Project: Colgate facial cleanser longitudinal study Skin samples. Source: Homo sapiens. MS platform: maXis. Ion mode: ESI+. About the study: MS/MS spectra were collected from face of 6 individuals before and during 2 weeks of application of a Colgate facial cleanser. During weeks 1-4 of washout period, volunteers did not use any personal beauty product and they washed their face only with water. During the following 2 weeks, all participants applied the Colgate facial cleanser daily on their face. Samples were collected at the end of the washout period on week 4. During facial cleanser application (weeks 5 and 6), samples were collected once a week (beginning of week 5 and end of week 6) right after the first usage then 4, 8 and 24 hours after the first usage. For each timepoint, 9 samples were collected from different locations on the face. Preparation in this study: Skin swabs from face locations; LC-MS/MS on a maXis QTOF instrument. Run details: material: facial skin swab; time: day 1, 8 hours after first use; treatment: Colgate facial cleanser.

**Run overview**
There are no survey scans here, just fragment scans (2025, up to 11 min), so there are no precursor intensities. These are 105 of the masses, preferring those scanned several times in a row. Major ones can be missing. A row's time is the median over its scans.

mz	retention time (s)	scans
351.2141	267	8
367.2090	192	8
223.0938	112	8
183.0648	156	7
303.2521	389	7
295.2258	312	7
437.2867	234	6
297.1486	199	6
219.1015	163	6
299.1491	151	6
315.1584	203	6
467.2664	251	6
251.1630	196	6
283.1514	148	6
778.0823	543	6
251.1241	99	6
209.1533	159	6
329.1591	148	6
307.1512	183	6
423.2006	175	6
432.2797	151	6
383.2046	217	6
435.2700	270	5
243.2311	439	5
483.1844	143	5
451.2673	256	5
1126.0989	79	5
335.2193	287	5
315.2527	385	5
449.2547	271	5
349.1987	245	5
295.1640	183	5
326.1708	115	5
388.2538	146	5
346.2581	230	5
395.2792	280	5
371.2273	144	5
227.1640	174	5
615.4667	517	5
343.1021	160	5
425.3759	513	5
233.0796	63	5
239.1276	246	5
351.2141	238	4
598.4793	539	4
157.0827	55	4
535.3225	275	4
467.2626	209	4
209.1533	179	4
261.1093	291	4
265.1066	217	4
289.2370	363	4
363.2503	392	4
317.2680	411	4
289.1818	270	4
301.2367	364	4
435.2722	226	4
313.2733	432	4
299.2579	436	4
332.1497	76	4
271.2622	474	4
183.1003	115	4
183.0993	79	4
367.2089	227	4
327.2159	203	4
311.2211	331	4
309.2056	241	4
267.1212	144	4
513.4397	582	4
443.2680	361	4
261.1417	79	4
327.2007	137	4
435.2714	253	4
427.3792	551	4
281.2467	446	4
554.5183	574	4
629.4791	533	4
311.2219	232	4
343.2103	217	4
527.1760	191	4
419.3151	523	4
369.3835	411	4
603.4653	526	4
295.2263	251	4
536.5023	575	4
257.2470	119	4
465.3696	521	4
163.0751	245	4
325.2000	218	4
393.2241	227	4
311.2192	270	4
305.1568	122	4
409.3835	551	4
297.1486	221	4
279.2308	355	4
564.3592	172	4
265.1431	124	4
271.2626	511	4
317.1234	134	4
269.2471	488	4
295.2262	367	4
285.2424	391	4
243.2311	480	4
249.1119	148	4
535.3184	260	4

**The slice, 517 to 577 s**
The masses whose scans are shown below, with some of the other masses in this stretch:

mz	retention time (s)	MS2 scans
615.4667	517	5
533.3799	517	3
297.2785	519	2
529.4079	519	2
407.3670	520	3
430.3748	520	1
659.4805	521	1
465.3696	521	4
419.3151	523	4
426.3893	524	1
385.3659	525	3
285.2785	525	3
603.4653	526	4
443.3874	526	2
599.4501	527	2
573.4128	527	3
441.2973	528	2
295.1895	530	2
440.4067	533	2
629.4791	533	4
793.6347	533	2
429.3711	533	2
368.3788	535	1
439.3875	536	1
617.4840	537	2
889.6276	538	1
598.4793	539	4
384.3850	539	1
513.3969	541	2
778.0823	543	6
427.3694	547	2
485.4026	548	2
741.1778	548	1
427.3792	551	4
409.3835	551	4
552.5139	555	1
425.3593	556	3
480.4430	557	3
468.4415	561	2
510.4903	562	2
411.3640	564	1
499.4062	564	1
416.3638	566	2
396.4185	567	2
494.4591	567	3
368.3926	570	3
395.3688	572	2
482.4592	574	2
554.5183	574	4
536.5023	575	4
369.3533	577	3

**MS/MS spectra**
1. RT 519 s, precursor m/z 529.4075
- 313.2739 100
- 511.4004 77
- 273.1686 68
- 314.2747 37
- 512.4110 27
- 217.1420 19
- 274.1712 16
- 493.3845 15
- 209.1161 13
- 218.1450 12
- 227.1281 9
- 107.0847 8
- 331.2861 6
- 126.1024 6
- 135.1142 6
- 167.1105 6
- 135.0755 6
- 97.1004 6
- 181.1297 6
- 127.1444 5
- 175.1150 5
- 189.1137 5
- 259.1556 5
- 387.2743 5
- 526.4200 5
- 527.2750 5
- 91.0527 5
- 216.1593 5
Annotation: Best ion formula, uncertain: C30H57O7+.
Peak assignments:
  97.1004 C7H13+
  107.0847 C8H11+
  209.1161 C12H17O3+
  217.1420 C11H21O4+
  227.1281 C12H19O4+
  259.1556 C13H23O5+
  273.1686 C14H25O5+
  313.2739 C19H37O3+
  331.2861 C19H39O4+
  387.2743 C21H39O6+
  493.3845 C30H53O5+ (loss of 2 H2O)
  511.4004 C30H55O6+ (loss of H2O)

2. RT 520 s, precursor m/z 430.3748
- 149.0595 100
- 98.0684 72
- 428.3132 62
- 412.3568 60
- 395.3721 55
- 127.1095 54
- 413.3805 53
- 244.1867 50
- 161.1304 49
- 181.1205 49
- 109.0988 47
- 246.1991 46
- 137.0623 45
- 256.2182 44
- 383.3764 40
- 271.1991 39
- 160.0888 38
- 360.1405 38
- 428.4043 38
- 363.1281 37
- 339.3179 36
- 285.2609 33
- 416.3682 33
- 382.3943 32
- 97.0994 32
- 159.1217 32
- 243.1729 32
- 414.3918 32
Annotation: Best ion formula, uncertain: C29H49O2+. What was isolated is the M+1 isotope of that ion.

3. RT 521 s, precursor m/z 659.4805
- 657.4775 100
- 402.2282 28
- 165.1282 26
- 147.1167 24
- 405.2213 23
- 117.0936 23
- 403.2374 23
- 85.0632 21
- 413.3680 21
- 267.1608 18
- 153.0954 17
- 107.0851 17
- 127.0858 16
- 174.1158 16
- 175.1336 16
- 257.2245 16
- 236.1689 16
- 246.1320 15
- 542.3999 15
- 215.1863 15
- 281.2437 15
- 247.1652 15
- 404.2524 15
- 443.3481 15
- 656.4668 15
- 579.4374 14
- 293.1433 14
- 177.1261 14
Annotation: By mass alone: 165.1282 C11H17O+, 147.1167 C11H15+, 107.0851 C8H11+. No confident formula. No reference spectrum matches.

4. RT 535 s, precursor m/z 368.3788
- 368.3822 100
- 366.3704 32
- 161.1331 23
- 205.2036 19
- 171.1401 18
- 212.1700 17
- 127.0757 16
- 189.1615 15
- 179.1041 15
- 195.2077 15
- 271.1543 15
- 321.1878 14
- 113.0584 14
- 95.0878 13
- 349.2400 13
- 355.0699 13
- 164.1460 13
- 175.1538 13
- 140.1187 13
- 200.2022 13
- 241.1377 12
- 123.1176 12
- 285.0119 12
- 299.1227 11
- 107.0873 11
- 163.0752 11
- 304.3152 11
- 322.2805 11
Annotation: By mass alone: 161.1331 C12H17+, 123.1176 C9H15+. No confident formula. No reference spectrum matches.

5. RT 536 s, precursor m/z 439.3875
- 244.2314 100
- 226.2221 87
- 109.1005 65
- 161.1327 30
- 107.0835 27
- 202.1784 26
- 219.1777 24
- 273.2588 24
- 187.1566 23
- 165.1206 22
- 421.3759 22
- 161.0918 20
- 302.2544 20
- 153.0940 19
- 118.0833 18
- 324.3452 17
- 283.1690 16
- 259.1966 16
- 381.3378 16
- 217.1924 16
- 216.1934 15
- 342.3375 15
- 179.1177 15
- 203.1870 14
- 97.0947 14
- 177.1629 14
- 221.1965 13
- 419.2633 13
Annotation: Precursor loses H2O to 421.3759. By mass alone: 161.1327 C12H17+. No confident formula. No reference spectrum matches.

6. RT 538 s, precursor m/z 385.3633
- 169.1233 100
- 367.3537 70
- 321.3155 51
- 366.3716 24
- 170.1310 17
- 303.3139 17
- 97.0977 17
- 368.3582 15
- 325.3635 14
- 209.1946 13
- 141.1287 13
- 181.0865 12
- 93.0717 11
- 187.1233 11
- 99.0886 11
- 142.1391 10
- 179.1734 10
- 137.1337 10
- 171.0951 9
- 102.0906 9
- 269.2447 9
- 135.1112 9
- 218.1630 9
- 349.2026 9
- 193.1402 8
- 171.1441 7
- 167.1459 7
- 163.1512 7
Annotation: Best ion formula, uncertain: C24H49O3+. A better scan would help confirm this.
Peak assignments:
  137.1337 C10H17+
  169.1233 C10H17O2+
  321.3155 C22H41O+
  367.3537 C24H47O2+ (loss of H2O)

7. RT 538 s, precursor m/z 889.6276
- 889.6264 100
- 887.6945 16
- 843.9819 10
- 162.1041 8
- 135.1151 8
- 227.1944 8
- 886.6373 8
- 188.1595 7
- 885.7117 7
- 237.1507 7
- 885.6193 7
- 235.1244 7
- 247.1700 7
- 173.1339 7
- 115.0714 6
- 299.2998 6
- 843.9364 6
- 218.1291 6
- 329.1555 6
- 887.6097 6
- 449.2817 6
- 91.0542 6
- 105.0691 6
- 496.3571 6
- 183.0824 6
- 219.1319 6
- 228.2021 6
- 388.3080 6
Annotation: Best ion formula, uncertain: C46H90NaO14+. This ion alone may not settle the call.

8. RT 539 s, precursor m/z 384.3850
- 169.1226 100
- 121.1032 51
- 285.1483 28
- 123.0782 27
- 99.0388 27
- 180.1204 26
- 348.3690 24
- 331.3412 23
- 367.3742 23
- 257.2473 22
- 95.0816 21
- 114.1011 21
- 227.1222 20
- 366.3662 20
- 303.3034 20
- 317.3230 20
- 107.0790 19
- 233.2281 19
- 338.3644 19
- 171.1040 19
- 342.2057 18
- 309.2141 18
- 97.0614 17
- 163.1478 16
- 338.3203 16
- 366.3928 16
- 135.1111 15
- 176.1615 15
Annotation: By mass alone: 163.1478 C12H19+. No confident formula. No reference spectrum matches.

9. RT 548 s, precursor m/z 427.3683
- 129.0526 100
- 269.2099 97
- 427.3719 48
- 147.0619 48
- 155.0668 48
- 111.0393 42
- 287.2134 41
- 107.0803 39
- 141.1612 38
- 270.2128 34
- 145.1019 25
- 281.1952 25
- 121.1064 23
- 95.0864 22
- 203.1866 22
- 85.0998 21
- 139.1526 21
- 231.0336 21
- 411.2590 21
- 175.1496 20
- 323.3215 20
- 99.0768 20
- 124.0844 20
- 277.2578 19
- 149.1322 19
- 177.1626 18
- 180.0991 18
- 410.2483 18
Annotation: By mass alone: 149.1322 C11H17+, 145.1019 C11H13+, 107.0803 C3H11N2O2+, 95.0864 C7H11+, 85.0998 C6H13+. No confident formula. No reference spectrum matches.

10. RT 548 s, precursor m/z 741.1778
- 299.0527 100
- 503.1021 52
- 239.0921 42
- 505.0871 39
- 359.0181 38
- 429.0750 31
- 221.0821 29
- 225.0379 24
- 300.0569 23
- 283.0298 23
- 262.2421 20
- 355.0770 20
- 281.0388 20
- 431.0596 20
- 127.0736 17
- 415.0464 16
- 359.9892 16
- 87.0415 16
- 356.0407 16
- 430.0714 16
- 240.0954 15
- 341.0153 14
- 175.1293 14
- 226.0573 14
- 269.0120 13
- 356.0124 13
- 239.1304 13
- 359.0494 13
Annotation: Tentative formulas, best first: C22H37N4O24+ 0.17. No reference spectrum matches.

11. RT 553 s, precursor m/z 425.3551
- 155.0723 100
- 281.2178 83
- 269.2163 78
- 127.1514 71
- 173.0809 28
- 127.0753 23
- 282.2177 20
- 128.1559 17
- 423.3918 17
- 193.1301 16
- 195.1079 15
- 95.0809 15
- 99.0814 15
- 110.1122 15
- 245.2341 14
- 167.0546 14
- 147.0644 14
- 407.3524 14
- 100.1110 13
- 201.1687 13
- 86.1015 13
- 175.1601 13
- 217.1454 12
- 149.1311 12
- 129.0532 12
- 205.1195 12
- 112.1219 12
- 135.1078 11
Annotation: By mass alone: 100.1110 C6H14N+, 99.0814 C6H11O+. No confident formula. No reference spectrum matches.

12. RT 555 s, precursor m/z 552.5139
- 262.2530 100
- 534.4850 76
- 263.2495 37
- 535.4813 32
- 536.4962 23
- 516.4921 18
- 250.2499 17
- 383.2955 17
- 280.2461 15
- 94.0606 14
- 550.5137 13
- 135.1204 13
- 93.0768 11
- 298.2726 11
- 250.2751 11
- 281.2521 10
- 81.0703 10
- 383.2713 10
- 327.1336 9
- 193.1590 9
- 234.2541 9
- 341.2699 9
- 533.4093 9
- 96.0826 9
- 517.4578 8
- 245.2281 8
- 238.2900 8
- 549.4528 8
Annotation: Precursor loses 2 H2O to 516.4921. By mass alone: 81.0703 C6H9+. No confident formula. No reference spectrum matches.

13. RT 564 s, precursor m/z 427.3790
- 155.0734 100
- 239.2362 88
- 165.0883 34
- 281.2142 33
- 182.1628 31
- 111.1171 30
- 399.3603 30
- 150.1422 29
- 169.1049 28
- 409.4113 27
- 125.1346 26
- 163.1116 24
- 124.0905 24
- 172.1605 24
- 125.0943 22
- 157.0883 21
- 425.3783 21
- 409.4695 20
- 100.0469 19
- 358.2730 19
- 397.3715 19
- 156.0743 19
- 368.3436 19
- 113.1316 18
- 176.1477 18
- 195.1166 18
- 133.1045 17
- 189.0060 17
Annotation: By mass alone: 113.1316 C8H17+, 111.1171 C8H15+. No confident formula. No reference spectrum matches.

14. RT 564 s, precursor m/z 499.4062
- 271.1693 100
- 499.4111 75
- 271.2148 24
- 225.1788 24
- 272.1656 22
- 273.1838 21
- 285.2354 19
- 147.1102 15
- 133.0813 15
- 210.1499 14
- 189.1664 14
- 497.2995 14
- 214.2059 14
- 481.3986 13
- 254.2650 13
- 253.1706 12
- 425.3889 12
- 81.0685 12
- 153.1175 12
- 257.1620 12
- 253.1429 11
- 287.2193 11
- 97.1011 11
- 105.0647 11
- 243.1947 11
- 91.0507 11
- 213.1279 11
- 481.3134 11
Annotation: Precursor loses H2O to 481.3986. By mass alone: 105.0647 C3H9N2O2+, 97.1011 C7H13+. No confident formula. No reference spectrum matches.

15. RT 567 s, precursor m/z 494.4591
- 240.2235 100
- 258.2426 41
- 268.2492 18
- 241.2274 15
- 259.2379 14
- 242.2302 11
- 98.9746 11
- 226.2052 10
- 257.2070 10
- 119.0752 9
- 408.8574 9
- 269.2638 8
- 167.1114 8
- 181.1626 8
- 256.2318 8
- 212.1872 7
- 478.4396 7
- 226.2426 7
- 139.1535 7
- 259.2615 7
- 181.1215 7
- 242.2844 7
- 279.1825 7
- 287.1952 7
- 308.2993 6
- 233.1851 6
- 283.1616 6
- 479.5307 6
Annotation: Best ion formula, uncertain: C31H60NO3+. A better scan would help confirm this. Much of the strong signal is not assigned to this ion.

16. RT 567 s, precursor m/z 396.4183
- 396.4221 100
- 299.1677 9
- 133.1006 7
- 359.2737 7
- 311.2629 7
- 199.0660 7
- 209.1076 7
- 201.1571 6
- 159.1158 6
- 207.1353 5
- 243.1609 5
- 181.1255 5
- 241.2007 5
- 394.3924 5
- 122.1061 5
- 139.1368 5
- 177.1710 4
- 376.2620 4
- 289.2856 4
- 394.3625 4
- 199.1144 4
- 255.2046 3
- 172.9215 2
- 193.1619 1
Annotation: Best ion formula, uncertain: C26H54NO+. A better scan would help confirm this.

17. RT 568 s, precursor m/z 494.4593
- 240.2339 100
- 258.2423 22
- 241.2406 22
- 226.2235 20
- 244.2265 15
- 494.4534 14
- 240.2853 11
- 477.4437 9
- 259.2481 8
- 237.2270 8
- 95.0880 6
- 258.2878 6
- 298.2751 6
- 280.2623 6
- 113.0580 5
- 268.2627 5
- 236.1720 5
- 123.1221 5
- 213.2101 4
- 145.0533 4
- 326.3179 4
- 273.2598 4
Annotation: Best ion formula, uncertain: C31H60NO3+. A better scan would help confirm this.
Peak assignments:
  240.2339 C15H30NO+
  244.2265 C14H30NO2+
  258.2423 C15H32NO2+
  268.2627 C17H34NO+
  280.2623 C18H34NO+
  298.2751 C18H36NO2+
  494.4534 precursor

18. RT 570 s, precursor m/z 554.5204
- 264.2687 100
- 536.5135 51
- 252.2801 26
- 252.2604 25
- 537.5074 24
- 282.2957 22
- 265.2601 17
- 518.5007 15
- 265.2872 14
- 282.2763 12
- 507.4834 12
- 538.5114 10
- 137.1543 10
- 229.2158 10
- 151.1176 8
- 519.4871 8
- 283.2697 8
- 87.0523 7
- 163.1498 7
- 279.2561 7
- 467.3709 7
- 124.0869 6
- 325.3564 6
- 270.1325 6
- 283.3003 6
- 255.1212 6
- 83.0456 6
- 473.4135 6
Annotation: Precursor loses H2O to 536.5135, 2 H2O to 518.5007. No confident formula. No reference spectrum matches.

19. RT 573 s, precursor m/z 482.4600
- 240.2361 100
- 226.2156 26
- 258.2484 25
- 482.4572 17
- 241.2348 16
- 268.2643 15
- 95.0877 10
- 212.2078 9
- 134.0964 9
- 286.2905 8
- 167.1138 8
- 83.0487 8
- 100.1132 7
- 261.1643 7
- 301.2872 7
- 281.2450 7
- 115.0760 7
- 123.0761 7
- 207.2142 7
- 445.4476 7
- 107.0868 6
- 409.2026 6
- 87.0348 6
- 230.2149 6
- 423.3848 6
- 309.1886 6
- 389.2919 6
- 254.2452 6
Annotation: Best ion formula, uncertain: C30H60NO3+. A better scan would help confirm this. Much of the strong signal is not assigned to this ion.

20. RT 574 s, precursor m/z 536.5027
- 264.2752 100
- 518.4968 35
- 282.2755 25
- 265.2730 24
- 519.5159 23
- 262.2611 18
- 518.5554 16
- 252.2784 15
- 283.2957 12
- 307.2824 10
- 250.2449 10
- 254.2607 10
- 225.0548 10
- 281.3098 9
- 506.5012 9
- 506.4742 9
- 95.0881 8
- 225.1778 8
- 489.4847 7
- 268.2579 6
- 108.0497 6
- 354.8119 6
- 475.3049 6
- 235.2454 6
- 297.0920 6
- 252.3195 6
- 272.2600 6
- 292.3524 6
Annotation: The ion is C34H66NO3+. Much of the strong signal is not assigned to this ion.

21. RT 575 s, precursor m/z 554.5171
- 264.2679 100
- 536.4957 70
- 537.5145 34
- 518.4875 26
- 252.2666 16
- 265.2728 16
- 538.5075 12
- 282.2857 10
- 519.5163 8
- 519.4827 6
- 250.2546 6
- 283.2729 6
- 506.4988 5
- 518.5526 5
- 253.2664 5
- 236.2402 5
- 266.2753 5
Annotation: Likely formula C34H67NO4 ([M+H]+, ion C34H68NO4+). A better scan would help confirm this.
Peak assignments:
  250.2546 C17H32N+
  252.2666 C17H34N+
  264.2679 C18H34N+

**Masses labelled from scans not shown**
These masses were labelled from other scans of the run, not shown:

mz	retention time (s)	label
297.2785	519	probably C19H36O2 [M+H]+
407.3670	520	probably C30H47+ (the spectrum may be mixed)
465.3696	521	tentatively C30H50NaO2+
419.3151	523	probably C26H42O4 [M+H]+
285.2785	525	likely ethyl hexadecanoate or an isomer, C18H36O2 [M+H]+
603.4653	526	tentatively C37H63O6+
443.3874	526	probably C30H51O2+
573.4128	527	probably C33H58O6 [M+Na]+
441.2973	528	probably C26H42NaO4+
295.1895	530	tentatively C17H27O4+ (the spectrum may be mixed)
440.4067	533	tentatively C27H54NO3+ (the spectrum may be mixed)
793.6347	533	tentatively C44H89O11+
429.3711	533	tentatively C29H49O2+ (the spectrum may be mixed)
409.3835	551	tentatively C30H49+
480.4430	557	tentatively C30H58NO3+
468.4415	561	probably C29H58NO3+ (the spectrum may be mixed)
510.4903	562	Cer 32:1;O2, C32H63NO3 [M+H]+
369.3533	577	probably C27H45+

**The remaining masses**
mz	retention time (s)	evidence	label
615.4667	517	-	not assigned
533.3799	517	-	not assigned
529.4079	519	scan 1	tentatively C30H57O7+
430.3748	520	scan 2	perhaps an isotope peak of C29H49O2+
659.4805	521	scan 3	not assigned
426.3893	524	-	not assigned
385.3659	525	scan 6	tentatively C24H49O3+
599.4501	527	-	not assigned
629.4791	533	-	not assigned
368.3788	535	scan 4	not assigned
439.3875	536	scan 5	not assigned
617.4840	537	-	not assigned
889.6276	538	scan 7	tentatively C46H90NaO14+
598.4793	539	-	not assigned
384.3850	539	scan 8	not assigned
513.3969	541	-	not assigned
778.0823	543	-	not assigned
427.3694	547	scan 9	not assigned
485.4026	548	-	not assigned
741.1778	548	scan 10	not assigned
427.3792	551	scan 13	not assigned
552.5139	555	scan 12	not assigned
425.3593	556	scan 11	not assigned
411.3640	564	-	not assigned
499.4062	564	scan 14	not assigned
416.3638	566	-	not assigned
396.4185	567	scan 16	tentatively C26H54NO+
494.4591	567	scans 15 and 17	tentatively C31H60NO3+ (the spectrum may be mixed)
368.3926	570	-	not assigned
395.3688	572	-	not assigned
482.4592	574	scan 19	tentatively C30H60NO3+ (the spectrum may be mixed)
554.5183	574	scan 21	probably C34H67NO4 [M+H]+
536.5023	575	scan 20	probably C34H66NO3+ (the spectrum may be mixed)